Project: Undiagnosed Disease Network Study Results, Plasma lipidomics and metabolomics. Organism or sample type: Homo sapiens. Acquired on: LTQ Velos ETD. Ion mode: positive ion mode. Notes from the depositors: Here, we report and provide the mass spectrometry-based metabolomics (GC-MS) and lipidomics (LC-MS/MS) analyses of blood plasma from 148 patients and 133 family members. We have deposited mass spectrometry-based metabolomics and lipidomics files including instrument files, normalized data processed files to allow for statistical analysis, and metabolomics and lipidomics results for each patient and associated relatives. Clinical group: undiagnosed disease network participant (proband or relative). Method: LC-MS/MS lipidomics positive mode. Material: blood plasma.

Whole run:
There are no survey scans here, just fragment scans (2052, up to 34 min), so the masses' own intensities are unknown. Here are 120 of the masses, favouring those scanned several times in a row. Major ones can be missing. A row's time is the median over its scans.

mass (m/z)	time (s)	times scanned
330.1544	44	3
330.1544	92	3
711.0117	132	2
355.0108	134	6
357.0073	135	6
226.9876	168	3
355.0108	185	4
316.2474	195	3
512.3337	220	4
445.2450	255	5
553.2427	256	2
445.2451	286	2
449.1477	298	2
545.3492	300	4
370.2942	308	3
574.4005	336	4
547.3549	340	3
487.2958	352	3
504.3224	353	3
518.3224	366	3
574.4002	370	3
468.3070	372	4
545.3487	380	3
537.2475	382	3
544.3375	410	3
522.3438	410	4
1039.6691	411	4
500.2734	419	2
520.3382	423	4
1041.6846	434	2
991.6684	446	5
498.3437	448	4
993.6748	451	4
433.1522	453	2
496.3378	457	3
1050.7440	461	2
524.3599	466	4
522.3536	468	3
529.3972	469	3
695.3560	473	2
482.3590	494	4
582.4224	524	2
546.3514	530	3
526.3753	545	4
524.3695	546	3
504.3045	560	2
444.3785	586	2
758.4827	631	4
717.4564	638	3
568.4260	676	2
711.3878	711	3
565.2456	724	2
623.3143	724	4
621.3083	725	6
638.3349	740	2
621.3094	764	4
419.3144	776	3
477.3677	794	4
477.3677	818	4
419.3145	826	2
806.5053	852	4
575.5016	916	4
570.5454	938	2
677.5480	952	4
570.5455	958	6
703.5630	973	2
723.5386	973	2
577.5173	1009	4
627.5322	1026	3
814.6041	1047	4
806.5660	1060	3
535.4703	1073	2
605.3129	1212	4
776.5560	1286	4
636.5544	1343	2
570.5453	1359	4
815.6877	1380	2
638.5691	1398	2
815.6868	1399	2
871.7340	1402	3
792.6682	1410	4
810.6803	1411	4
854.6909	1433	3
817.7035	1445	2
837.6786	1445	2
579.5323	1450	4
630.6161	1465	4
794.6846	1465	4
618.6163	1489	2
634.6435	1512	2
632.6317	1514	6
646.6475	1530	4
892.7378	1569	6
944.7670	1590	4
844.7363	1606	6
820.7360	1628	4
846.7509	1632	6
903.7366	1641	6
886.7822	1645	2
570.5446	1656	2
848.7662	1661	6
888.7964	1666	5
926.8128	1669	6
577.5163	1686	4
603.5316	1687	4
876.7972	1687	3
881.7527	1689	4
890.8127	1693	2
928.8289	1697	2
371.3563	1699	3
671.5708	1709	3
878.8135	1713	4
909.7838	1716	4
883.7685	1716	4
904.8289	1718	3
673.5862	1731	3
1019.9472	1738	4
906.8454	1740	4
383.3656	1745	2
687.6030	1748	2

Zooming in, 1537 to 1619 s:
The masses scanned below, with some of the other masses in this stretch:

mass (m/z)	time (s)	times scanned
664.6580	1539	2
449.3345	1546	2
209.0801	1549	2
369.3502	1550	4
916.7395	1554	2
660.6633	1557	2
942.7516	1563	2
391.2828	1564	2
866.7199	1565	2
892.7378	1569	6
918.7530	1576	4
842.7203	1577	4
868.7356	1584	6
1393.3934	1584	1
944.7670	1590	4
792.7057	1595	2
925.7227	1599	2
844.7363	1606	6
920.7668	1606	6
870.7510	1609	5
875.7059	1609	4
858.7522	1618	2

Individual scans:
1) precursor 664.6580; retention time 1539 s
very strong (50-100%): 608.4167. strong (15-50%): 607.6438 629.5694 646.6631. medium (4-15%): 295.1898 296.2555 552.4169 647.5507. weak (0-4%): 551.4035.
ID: Composition C43H86NO3+; not identified further. This scan alone may not settle the call. Much of the strong signal is not assigned to this ion.

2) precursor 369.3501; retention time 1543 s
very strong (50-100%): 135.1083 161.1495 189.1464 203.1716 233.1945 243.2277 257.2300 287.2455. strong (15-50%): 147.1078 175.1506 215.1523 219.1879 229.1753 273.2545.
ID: Composition C27H45+; not identified further. This scan alone may not settle the call. Much of the strong signal is not assigned to this ion.

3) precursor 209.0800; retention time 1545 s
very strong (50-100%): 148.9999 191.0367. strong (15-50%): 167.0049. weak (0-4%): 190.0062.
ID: Tentative composition C11H13O4+. This scan alone may not settle the call. Much of the strong signal is not assigned to this ion.

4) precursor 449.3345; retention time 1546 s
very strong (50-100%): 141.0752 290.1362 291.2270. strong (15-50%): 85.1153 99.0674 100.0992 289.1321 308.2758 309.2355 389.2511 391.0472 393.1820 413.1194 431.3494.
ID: Tentative composition C26H45N2O4+. This scan alone may not settle the call. Much of the strong signal is not assigned to this ion.

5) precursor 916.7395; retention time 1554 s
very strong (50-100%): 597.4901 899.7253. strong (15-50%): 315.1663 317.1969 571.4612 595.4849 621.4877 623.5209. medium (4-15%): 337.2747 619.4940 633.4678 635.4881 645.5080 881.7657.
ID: Tentative composition C59H98NO6+. This scan alone may not settle the call.
Peak assignments: 315.1663: C15H25NO6+•; 317.1969: C19H27NO3+•; 595.4849: C43H63O+; 597.4901: C42H63NO+•; 621.4877: C41H65O4+; 623.5209: C38H71O6+; 645.5080: C40H69O6+

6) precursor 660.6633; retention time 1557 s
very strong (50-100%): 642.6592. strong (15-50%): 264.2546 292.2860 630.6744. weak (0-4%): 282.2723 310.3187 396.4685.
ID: Composition C44H86NO2+; not identified further. This scan alone may not settle the call.

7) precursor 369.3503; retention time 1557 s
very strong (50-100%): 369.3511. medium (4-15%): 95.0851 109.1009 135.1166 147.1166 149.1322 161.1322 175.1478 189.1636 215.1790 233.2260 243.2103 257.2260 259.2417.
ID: Composition C27H45+; not identified further. Class: Steroids and steroid derivatives.
Peak assignments: 95.0851: C7H11+; 109.1009: C8H13+; 135.1166: C10H15+; 147.1166: C11H15+; 149.1322: C11H17+; 161.1322: C12H17+; 175.1478: C13H19+; 189.1636: C14H21+; 215.1790: C16H23+; 233.2260: C17H29+; 243.2103: C18H27+; 257.2260: C19H29+; 259.2417: C19H31+; 369.3511: C27H45+ precursor

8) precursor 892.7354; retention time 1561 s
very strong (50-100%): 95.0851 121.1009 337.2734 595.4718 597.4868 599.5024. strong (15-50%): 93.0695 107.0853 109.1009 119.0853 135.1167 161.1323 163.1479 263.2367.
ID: triacylglycerol; TG 54:8; C57H94O6; [M+NH4]+. Sum composition; the individual chains are not resolved.
Peak assignments: 93.0695: C7H9+; 95.0851: C7H11+; 107.0853: C8H11+; 109.1009: C8H13+; 119.0853: C9H11+; 121.1009: C9H13+; 135.1167: C10H15+; 161.1323: C12H17+; 163.1479: C12H19+; 263.2367: C18H31O+; 337.2734: C21H37O3+; 595.4718: C39H63O4+; 597.4868: C39H65O4+; 599.5024: C39H67O4+

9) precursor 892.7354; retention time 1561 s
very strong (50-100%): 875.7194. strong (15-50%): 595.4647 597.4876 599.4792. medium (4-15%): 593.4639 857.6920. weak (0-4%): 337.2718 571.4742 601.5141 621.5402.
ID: Tentative composition C57H98NO6+. This scan alone may not settle the call.

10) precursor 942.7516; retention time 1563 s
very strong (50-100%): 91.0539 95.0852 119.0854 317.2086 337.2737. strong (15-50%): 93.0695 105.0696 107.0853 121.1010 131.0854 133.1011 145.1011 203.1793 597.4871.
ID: [M+NH4]+ of TG 58:11, C61H96O6 (rule-based lipid annotation).
Peak assignments: 91.0539: C7H7+; 93.0695: C7H9+; 95.0852: C7H11+; 105.0696: C8H9+; 107.0853: C8H11+; 119.0854: C9H11+; 121.1010: C9H13+; 131.0854: C10H11+; 133.1011: C10H13+; 145.1011: C11H13+; 203.1793: C15H23+; 337.2737: C21H37O3+; 597.4871: C39H65O4+

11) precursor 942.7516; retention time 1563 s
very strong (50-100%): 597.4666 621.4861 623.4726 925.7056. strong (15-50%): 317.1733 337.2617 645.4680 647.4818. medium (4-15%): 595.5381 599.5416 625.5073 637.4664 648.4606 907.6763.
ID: Tentative composition C61H100NO6+. This scan alone may not settle the call.

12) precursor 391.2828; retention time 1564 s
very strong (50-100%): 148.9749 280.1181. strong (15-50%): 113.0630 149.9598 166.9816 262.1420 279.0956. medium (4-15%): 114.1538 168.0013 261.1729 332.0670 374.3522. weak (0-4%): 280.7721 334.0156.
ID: Composition C24H39O4+; not identified further. This scan alone may not settle the call. Much of the strong signal is not assigned to this ion.

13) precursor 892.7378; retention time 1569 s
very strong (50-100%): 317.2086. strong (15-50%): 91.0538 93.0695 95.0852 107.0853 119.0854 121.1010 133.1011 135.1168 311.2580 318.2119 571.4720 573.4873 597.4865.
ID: triacylglycerol; TG 54:8; C57H94O6; [M+NH4]+.
Peak assignments: 91.0538: C7H7+; 93.0695: C7H9+; 95.0852: C7H11+; 107.0853: C8H11+; 119.0854: C9H11+; 121.1010: C9H13+; 133.1011: C10H13+; 135.1168: C10H15+; 311.2580: C19H35O3+; 571.4720: C37H63O4+; 573.4873: C37H65O4+; 597.4865: C39H65O4+

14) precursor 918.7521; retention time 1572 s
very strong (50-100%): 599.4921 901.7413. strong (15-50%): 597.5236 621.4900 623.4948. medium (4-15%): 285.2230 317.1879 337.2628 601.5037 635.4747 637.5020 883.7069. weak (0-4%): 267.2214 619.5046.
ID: Composition C59H100NO6+; not identified further.

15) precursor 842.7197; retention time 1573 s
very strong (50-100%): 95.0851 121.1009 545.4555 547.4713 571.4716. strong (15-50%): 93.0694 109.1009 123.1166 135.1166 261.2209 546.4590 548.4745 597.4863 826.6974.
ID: Level 3: TG 50:5 | C53H92O6 | [M+NH4]+. Only the total of carbons and double bonds is known.
Peak assignments: 93.0694: C7H9+; 95.0851: C7H11+; 109.1009: C8H13+; 121.1009: C9H13+; 123.1166: C9H15+; 135.1166: C10H15+; 261.2209: C18H29O+; 545.4555: C35H61O4+; 547.4713: C35H63O4+; 571.4716: C37H63O4+; 597.4863: C39H65O4+

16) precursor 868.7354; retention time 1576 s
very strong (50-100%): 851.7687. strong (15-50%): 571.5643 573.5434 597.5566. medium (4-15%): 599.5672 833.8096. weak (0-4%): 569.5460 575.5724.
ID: Composition C55H98NO6+; not identified further. This scan alone may not settle the call. Much of the strong signal is not assigned to this ion.

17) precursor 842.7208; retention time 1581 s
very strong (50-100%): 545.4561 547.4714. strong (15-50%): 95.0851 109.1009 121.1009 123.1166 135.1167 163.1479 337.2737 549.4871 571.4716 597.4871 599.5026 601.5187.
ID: [M+NH4]+ of TG 50:5, C53H92O6 (rule-based lipid annotation).
Peak assignments: 95.0851: C7H11+; 109.1009: C8H13+; 121.1009: C9H13+; 123.1166: C9H15+; 135.1167: C10H15+; 163.1479: C12H19+; 337.2737: C21H37O3+; 545.4561: C35H61O4+; 547.4714: C35H63O4+; 549.4871: C35H65O4+; 571.4716: C37H63O4+; 597.4871: C39H65O4+; 599.5026: C39H67O4+; 601.5187: C39H69O4+

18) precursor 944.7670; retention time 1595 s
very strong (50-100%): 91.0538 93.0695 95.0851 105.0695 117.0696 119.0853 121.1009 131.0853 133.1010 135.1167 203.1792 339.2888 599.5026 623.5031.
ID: [M+NH4]+ of TG 58:10, C61H98O6 (rule-based lipid annotation).
Peak assignments: 91.0538: C7H7+; 93.0695: C7H9+; 95.0851: C7H11+; 105.0695: C8H9+; 117.0696: C9H9+; 119.0853: C9H11+; 121.1009: C9H13+; 131.0853: C10H11+; 133.1010: C10H13+; 135.1167: C10H15+; 203.1792: C15H23+; 339.2888: C21H39O3+; 599.5026: C39H67O4+; 623.5031: C41H67O4+

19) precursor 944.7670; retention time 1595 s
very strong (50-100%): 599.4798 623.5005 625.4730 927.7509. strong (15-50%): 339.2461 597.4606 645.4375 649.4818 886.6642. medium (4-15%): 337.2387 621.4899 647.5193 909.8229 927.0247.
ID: C61H102NO6+; most likely C61H98O6 as [M+NH4]+. No structure assigned.

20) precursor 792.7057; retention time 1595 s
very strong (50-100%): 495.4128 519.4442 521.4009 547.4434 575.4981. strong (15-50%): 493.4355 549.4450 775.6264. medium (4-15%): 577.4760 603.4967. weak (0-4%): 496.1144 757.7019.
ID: Composition C49H94NO6+; not identified further. Much of the strong signal is not assigned to this ion.

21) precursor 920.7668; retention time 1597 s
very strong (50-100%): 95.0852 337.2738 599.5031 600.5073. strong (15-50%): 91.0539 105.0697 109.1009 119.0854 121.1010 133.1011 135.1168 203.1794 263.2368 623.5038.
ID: [M+NH4]+ of TG 56:8, C59H98O6 (rule-based lipid annotation).
Peak assignments: 91.0539: C7H7+; 95.0852: C7H11+; 105.0697: C8H9+; 109.1009: C8H13+; 119.0854: C9H11+; 121.1010: C9H13+; 133.1011: C10H13+; 135.1168: C10H15+; 203.1794: C15H23+; 263.2368: C18H31O+; 337.2738: C21H37O3+; 599.5031: C39H67O4+; 623.5038: C41H67O4+

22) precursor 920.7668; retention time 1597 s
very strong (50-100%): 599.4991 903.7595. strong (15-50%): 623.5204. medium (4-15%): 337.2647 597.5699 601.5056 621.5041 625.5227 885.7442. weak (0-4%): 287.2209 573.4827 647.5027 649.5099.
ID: triacylglycerol; TG 56:8; C59H98O6; [M+NH4]+. Sum composition; the individual chains are not resolved.

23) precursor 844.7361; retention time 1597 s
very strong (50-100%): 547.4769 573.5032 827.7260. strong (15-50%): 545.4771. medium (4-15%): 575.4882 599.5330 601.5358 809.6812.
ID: Tentative composition C53H98NO6+.

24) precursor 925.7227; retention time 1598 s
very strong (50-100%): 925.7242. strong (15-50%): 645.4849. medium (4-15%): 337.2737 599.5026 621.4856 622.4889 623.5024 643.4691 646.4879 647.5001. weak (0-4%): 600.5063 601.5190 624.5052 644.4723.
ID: C59H98NaO6+; most likely C59H98O6 as [M+Na]+. No structure assigned.
Peak assignments: 337.2737: C21H37O3+; 599.5026: C39H67O4+; 601.5190: C39H69O4+; 623.5024: C41H67O4+; 925.7242: C59H98NaO6+ precursor

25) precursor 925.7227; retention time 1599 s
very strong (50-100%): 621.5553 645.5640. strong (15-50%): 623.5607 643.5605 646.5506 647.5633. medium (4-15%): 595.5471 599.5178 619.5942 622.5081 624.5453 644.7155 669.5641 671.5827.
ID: Composition C59H98NaO6+; not identified further. This scan alone may not settle the call.
Peak assignments: 599.5178: C43H67O+; 621.5553: C41H74NaO2+; 622.5081: C43H67NaO+•; 623.5607: C39H75O5+; 643.5605: C40H76NaO4+

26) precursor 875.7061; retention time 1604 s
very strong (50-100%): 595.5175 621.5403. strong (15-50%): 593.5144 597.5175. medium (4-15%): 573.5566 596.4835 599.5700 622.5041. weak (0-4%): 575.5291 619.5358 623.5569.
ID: Composition C55H96NaO6+; not identified further. This scan alone may not settle the call.

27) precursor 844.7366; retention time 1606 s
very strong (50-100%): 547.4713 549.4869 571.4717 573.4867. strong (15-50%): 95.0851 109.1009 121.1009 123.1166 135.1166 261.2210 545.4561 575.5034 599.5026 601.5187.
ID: triacylglycerol; TG 50:4; C53H94O6; [M+NH4]+.
Peak assignments: 95.0851: C7H11+; 109.1009: C8H13+; 121.1009: C9H13+; 123.1166: C9H15+; 135.1166: C10H15+; 261.2210: C18H29O+; 545.4561: C35H61O4+; 547.4713: C35H63O4+; 549.4869: C35H65O4+; 571.4717: C37H63O4+; 573.4867: C37H65O4+; 575.5034: C37H67O4+; 599.5026: C39H67O4+; 601.5187: C39H69O4+

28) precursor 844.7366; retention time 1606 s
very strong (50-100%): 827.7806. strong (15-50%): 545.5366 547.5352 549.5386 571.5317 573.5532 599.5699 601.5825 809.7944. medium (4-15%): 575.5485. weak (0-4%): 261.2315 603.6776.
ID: Tentative composition C53H98NO6+. This scan alone may not settle the call.

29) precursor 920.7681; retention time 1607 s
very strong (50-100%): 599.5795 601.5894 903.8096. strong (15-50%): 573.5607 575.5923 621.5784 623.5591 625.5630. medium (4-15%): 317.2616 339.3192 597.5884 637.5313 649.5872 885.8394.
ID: Tentative composition C59H102NO6+.

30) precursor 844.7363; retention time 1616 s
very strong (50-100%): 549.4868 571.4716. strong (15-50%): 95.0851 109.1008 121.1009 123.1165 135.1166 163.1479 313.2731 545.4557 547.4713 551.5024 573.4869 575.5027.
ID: [M+NH4]+ of TG 50:4, C53H94O6 (rule-based lipid annotation).
Peak assignments: 95.0851: C7H11+; 109.1008: C8H13+; 121.1009: C9H13+; 123.1165: C9H15+; 135.1166: C10H15+; 163.1479: C12H19+; 313.2731: C19H37O3+; 545.4557: C35H61O4+; 547.4713: C35H63O4+; 549.4868: C35H65O4+; 551.5024: C35H67O4+; 571.4716: C37H63O4+; 573.4869: C37H65O4+; 575.5027: C37H67O4+

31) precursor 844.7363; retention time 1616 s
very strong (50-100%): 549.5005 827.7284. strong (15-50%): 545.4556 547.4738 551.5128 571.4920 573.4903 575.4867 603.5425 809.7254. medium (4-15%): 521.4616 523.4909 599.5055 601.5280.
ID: Lipid: TG 50:4 (C53H94O6, [M+NH4]+). Sum composition; the individual chains are not resolved.
Peak assignments: 545.4556: C35H61O4+; 571.4920: C34H67O6+; 809.7254: C53H95NO4+•

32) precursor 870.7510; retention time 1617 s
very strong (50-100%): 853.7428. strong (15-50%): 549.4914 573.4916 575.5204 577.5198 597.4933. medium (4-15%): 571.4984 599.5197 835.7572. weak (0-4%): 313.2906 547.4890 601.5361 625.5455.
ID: Tentative composition C55H100NO6+.

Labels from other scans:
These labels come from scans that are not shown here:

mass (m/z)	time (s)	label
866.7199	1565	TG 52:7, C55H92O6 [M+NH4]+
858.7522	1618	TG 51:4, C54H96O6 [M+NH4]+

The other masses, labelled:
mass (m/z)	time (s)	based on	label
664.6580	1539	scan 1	probably C43H86NO3+ (the spectrum may be mixed)
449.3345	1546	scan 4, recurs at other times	tentatively C26H45N2O4+ (the spectrum may be mixed) (perhaps background, or a peak's tail)
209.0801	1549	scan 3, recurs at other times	tentatively C11H13O4+ (the spectrum may be mixed) (perhaps background, or a peak's tail)
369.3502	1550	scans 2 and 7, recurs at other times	probably C27H45+ (the spectrum may be mixed) (perhaps background, or a peak's tail)
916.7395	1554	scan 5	tentatively C59H98NO6+
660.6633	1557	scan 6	probably C44H86NO2+
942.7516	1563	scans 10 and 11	TG 58:11, C61H96O6 [M+NH4]+
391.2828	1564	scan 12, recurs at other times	probably C24H39O4+ (the spectrum may be mixed) (perhaps background, or a peak's tail)
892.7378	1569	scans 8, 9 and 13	TG 54:8, C57H94O6 [M+NH4]+
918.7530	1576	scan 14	probably C59H100NO6+
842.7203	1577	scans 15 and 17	TG 50:5, C53H92O6 [M+NH4]+
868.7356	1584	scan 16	probably C55H98NO6+ (the spectrum may be mixed)
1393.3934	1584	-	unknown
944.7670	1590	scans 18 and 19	TG 58:10, C61H98O6 [M+NH4]+
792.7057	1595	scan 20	probably C49H94NO6+ (the spectrum may be mixed)
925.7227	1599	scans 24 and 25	probably C59H98O6 [M+Na]+
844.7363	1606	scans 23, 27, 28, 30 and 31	TG 50:4, C53H94O6 [M+NH4]+
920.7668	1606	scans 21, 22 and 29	TG 56:8, C59H98O6 [M+NH4]+
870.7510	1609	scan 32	tentatively C55H100NO6+
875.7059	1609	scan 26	probably C55H96NaO6+